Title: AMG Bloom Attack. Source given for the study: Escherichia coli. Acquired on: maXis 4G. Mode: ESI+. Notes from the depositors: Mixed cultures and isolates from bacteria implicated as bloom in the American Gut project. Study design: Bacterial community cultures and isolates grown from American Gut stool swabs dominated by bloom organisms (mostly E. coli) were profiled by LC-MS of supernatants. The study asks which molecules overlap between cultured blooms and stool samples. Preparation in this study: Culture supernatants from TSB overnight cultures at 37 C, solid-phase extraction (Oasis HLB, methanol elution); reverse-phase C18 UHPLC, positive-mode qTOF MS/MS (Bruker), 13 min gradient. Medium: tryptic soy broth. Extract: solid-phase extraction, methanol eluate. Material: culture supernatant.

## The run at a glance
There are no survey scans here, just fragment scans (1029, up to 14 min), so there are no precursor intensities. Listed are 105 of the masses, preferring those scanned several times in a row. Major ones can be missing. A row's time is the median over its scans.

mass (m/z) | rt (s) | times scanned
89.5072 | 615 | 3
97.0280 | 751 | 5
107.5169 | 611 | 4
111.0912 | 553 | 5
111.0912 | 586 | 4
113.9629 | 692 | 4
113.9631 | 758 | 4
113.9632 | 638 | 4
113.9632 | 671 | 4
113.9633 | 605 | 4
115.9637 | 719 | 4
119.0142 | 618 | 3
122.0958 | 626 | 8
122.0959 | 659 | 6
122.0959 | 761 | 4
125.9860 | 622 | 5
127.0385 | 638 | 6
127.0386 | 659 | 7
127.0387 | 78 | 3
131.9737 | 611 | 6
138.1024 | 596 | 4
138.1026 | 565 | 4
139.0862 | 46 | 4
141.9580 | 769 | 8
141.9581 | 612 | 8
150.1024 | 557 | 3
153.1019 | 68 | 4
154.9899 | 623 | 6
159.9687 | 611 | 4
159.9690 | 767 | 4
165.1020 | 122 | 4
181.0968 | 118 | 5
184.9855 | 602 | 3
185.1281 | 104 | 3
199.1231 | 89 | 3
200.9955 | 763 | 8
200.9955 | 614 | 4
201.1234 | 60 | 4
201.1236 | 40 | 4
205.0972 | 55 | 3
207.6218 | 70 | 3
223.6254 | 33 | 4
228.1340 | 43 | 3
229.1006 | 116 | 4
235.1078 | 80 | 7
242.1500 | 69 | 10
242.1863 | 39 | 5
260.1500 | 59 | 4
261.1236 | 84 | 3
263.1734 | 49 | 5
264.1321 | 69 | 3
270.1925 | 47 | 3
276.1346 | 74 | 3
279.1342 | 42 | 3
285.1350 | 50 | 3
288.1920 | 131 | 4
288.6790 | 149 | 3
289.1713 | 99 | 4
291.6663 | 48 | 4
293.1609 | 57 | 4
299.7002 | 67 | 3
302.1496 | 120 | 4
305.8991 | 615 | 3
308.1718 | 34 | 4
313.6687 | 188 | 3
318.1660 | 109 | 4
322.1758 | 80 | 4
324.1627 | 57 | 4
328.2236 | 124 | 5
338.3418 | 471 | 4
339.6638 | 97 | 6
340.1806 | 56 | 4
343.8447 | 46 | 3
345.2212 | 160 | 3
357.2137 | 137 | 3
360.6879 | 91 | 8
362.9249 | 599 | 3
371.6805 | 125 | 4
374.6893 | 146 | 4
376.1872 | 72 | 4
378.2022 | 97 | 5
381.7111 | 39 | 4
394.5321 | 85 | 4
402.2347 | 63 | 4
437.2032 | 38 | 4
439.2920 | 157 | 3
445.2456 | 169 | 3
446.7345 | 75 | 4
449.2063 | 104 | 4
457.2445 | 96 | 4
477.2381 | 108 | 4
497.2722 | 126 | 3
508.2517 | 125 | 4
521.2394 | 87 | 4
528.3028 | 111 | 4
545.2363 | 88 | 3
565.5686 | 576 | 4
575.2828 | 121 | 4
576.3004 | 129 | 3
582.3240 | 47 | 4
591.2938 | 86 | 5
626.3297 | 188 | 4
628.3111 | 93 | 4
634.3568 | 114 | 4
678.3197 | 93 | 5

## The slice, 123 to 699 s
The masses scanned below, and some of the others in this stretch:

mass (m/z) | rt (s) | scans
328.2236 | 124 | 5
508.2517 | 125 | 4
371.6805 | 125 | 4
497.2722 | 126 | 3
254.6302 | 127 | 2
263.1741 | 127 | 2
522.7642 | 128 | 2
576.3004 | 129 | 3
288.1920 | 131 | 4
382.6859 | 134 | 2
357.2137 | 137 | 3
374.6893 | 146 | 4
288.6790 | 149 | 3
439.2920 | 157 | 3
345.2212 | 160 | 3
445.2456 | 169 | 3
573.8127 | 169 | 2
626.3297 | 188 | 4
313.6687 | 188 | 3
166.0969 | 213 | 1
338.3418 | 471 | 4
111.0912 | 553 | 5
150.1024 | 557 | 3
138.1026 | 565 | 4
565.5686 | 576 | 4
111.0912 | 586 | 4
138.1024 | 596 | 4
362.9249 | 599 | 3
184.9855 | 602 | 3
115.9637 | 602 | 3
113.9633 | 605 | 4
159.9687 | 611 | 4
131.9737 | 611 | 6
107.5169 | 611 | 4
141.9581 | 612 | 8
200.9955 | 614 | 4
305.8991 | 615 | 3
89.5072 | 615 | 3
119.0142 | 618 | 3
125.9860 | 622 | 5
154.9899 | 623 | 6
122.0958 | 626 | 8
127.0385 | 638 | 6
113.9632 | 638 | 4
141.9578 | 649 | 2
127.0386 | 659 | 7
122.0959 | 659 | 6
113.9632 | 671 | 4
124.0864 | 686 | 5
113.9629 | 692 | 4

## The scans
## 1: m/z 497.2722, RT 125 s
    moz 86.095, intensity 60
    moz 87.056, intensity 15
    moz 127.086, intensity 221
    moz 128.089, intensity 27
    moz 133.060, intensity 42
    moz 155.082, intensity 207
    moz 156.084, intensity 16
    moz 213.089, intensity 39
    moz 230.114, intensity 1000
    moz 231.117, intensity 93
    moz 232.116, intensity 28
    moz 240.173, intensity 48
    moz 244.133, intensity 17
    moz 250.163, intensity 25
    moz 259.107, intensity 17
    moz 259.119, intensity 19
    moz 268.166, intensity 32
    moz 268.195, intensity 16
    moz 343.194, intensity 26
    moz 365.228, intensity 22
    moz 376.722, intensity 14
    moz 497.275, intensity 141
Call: Tentatively CCC(C)C(NC(=O)C1CCCN1C(=O)CN)C(=O)N1CCCC1C(=O)NC(CC(N)=O)C(=O)O or a related isomer (C22H36N6O7, [M+H]+). (p = 0.52). Likely class: Polypeptides.
Assigned peaks: 497.275 = C22H37N6O7+ (precursor) | 230.114 = C9H16N3O4+ | 155.082 = C7H11N2O2+ | 133.060 = C4H9N2O3+ | 127.086 = C6H11N2O+ | 86.095 = C5H12N+

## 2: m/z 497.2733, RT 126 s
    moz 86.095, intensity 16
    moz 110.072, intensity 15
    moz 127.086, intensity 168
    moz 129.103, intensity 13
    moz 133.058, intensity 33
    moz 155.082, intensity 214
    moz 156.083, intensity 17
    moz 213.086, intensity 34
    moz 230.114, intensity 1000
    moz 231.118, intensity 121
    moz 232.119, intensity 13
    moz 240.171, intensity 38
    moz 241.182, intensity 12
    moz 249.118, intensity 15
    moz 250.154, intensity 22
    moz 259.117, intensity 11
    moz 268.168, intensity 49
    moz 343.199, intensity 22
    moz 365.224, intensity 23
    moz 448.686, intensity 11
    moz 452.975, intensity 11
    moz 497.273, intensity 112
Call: Tentatively CCC(C)C(NC(=O)C1CCCN1C(=O)CN)C(=O)N1CCCC1C(=O)NC(CC(N)=O)C(=O)O or a related isomer (C22H36N6O7, [M+H]+). (p = 0.52).
Assigned peaks: 497.273 = C22H37N6O7+ (precursor) | 230.114 = C9H16N3O4+ | 155.082 = C7H11N2O2+ | 127.086 = C6H11N2O+

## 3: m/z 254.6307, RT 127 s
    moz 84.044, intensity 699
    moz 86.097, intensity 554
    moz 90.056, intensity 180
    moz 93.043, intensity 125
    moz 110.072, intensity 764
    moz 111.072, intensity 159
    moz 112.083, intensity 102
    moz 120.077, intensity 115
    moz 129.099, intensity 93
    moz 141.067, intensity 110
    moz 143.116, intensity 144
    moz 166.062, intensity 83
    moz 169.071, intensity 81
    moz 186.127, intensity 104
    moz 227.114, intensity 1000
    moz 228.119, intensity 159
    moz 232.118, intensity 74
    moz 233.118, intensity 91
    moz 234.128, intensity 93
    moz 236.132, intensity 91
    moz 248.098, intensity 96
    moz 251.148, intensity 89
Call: Unassigned.

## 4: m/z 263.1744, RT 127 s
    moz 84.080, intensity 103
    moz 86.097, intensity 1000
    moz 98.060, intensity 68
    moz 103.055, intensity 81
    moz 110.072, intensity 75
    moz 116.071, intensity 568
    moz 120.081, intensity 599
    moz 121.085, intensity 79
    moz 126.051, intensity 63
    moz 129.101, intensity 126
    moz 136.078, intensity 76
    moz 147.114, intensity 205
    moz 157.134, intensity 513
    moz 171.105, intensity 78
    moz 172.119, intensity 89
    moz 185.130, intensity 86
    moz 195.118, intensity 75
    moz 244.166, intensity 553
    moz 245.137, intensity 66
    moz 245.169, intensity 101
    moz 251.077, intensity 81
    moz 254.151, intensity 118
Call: Ion C15H23N2O2+, likely [M+H]+ of C15H22N2O2; structure open. This scan alone may not settle the call. (p = 0.79).
Assigned peaks: 185.130 = C9H17N2O2+ | 157.134 = C8H17N2O+ | 129.101 = C6H13N2O+ | 120.081 = C8H10N+ | 116.071 = C5H10NO2+ | 103.055 = C8H7+ | 98.060 = C5H8NO+ | 86.097 = C5H12N+ | 84.080 = C5H10N+

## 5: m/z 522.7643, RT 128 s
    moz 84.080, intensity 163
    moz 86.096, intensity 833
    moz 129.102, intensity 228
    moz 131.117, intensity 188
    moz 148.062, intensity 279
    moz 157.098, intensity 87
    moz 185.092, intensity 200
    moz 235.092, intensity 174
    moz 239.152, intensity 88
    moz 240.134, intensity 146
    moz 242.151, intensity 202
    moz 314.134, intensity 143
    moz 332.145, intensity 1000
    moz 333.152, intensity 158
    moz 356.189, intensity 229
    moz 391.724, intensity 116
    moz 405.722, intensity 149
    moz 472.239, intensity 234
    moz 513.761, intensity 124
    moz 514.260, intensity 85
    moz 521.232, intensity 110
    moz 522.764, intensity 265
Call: By mass alone: 86.096 C5H12N+, 84.080 C5H10N+.

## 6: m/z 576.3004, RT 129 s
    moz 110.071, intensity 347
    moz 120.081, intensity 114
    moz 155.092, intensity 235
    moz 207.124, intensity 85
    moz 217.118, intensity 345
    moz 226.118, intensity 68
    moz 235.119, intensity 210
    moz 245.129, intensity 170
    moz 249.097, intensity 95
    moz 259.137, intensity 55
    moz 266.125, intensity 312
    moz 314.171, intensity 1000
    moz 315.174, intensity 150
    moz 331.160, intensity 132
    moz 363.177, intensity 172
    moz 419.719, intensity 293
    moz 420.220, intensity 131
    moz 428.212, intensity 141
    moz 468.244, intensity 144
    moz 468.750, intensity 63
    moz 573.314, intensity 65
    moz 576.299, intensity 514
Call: By mass alone: 120.081 C8H10N+.

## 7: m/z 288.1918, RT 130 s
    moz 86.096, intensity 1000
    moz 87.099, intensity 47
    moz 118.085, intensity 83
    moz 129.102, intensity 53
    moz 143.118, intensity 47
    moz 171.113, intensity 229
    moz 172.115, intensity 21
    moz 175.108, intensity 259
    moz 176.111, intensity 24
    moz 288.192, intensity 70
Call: Tentatively Ile-Gly-Val, CCC(C)C(N)C(=O)NCC(=O)NC(C(=O)O)C(C)C or a related isomer (C13H25N3O4, [M+H]+). (p = 0.56).
Assigned peaks: 288.192 = C13H26N3O4+ (precursor) | 175.108 = C7H15N2O3+ | 171.113 = C8H15N2O2+ | 143.118 = C7H15N2O+ | 129.102 = C6H13N2O+ | 118.085 = C5H12NO2+ | 86.096 = C5H12N+

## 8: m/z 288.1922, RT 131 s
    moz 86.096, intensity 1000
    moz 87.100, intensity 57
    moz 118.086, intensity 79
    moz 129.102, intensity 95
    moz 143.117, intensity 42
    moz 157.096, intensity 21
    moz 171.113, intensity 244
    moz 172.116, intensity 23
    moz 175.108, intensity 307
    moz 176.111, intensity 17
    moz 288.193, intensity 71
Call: Tentatively Ile-Gly-Val, CCC(C)C(N)C(=O)NCC(=O)NC(C(=O)O)C(C)C or a related isomer (C13H25N3O4, [M+H]+). (p = 0.56). Likely class: Polypeptides.
Assigned peaks: 288.193 = C13H26N3O4+ (precursor) | 175.108 = C7H15N2O3+ | 171.113 = C8H15N2O2+ | 143.117 = C7H15N2O+ | 129.102 = C6H13N2O+ | 118.086 = C5H12NO2+ | 86.096 = C5H12N+

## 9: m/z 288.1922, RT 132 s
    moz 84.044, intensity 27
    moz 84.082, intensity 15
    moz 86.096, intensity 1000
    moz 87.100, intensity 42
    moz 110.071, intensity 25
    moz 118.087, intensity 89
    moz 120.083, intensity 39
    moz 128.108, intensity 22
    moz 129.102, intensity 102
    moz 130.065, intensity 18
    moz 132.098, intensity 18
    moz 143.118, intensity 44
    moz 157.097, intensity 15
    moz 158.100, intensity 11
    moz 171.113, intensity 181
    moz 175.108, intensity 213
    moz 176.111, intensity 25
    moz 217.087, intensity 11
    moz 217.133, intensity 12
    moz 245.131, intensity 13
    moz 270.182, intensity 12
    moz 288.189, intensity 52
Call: Tentatively Ile-Gly-Val, CCC(C)C(N)C(=O)NCC(=O)NC(C(=O)O)C(C)C or a related isomer (C13H25N3O4, [M+H]+). (p = 0.55). Likely class: Polypeptides.
Assigned peaks: 288.189 = C13H26N3O4+ (precursor) | 175.108 = C7H15N2O3+ | 171.113 = C8H15N2O2+ | 143.118 = C7H15N2O+ | 129.102 = C6H13N2O+ | 118.087 = C5H12NO2+ | 86.096 = C5H12N+

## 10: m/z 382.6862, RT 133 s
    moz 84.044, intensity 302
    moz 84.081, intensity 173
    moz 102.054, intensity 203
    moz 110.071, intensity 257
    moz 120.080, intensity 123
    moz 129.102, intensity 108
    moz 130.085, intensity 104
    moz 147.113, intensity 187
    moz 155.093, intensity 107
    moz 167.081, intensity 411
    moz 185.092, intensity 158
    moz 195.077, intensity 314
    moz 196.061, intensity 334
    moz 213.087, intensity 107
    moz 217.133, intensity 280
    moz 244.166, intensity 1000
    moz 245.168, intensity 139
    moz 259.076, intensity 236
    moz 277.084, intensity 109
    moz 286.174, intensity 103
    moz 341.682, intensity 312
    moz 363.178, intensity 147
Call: By mass alone: 102.054 C4H8NO2+, 84.081 C5H10N+.

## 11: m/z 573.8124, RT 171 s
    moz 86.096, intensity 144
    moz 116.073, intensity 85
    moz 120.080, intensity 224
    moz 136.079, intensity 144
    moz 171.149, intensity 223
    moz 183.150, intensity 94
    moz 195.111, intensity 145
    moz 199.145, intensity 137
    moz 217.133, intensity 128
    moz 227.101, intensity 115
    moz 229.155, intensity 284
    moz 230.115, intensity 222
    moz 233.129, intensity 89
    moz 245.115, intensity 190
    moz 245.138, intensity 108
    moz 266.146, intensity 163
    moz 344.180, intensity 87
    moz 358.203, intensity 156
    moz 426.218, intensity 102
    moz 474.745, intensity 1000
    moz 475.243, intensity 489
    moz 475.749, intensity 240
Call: By mass alone: 86.096 C5H12N+.

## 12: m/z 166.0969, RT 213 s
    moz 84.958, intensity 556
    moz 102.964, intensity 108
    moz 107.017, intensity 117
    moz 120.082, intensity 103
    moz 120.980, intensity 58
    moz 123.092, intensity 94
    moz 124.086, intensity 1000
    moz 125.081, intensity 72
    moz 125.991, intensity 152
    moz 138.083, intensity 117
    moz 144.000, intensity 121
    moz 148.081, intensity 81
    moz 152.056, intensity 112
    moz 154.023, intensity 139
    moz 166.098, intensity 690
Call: Ion C8H12N3O+, likely [M+H]+ of C8H11N3O; structure open.

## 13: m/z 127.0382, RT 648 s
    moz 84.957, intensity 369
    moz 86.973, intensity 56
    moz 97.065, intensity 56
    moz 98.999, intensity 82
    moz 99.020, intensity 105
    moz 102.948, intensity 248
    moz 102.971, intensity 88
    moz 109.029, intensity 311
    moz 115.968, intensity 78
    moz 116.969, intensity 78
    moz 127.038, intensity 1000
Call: Best ion formula, uncertain: C6H7O3+.

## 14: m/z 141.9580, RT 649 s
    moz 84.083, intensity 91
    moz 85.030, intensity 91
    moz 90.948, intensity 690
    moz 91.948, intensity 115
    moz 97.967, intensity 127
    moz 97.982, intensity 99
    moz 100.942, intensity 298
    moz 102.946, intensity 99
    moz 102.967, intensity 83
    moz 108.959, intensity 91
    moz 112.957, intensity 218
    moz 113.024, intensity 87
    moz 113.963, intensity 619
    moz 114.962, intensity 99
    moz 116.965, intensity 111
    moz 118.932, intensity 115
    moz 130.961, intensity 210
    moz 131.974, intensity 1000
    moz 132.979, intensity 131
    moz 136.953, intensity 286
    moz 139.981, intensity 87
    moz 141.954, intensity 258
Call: Likely inorganic or metal-containing ion. (p = 0.80)

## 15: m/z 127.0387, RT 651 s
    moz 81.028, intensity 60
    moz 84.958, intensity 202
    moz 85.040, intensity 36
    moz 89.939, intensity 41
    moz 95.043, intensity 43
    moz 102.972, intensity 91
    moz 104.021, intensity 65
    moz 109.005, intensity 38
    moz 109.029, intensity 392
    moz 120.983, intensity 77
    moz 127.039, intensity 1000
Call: Composition C6H7O3+; not identified further.

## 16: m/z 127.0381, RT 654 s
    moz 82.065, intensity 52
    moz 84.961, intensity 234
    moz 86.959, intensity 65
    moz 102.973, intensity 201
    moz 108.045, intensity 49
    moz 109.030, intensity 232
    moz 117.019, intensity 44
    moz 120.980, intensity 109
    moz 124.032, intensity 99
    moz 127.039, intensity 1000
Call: Likely inorganic or metal-containing ion. (p = 0.80)

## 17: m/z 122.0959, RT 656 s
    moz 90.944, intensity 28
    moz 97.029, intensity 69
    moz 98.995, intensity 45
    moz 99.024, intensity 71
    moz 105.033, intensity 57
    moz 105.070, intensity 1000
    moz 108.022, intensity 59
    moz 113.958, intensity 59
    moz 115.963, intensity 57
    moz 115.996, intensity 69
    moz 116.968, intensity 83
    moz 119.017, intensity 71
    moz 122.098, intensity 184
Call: Composition C8H12N+; not identified further. This scan alone may not settle the call. (p = 0.97).
Assigned peaks: 122.098 = C8H12N+ (precursor) | 105.070 = C8H9+

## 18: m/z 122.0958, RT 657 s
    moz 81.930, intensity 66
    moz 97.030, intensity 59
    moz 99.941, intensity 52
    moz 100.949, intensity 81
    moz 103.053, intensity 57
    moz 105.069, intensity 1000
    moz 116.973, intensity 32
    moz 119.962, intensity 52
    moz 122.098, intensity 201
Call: Composition C8H12N+; not identified further. This scan alone may not settle the call. (p = 0.98).
Assigned peaks: 122.098 = C8H12N+ (precursor) | 105.069 = C8H9+

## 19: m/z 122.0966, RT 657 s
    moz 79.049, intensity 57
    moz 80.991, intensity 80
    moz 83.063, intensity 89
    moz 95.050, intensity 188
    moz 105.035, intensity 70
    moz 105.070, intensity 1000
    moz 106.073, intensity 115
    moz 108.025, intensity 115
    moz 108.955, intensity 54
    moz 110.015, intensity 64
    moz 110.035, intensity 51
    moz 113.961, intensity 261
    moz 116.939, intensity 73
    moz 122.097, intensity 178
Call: Composition C8H12N+; not identified further. This scan alone may not settle the call. (p = 0.95).
Assigned peaks: 122.097 = C8H12N+ (precursor) | 105.070 = C8H9+

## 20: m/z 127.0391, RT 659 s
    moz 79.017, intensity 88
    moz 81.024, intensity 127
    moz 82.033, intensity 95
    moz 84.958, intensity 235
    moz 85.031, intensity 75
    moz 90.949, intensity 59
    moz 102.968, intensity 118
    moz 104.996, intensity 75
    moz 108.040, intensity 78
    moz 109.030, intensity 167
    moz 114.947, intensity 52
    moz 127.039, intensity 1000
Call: Best ion formula, uncertain: C6H7O3+. This scan alone may not settle the call.

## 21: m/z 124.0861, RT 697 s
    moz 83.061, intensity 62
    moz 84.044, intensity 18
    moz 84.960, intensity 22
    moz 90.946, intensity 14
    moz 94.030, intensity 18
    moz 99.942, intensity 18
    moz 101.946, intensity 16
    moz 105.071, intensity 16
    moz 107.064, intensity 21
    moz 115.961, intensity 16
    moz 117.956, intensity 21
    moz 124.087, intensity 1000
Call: Best ion formula, uncertain: C6H10N3+.

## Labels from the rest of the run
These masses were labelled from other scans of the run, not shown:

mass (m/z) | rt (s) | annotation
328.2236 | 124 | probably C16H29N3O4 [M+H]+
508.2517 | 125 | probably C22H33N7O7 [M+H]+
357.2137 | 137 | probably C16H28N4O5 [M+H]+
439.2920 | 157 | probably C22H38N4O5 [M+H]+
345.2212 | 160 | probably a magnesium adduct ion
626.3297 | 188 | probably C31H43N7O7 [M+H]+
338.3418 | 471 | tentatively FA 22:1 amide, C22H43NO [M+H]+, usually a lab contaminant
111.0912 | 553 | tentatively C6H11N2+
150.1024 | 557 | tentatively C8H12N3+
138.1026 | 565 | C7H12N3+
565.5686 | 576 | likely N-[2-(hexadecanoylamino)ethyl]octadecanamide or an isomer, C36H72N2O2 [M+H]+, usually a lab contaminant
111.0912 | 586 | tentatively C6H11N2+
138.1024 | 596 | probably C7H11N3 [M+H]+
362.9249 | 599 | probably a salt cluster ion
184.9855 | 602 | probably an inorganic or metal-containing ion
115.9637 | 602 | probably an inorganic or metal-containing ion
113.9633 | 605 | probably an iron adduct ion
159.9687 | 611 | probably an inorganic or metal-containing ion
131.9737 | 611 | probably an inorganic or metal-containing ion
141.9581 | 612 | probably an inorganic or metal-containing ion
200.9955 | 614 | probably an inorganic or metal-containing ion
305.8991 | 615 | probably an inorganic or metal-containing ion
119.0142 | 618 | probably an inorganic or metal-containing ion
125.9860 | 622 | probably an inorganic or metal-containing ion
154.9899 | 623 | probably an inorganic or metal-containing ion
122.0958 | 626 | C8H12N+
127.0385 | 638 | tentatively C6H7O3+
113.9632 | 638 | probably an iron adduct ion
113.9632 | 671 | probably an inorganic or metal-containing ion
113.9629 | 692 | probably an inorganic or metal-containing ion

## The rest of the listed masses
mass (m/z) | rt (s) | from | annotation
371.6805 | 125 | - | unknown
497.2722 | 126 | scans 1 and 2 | tentatively CCC(C)C(NC(=O)C1CCCN1C(=O)CN)C(=O)N1CCCC1C(=O)NC(CC(N)=O)C(=O)O or an isomer, C22H36N6O7 [M+H]+
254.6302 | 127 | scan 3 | unknown
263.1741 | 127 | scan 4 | probably C15H22N2O2 [M+H]+
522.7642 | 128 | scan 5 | unknown
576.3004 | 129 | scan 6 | unknown
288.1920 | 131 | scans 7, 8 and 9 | tentatively Ile-Gly-Val or an isomer, C13H25N3O4 [M+H]+
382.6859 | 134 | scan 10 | unknown
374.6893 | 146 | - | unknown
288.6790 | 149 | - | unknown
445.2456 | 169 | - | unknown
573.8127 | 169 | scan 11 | unknown
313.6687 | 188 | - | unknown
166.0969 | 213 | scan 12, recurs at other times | probably C8H11N3O [M+H]+ (perhaps background, or a peak's tail)
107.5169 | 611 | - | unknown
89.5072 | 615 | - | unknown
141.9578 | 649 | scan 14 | probably an inorganic or metal-containing ion
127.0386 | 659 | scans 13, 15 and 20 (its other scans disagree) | tentatively C6H7O3+
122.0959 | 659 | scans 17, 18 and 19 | probably C8H12N+
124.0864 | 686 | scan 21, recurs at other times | tentatively C6H10N3+ (perhaps background, or a peak's tail)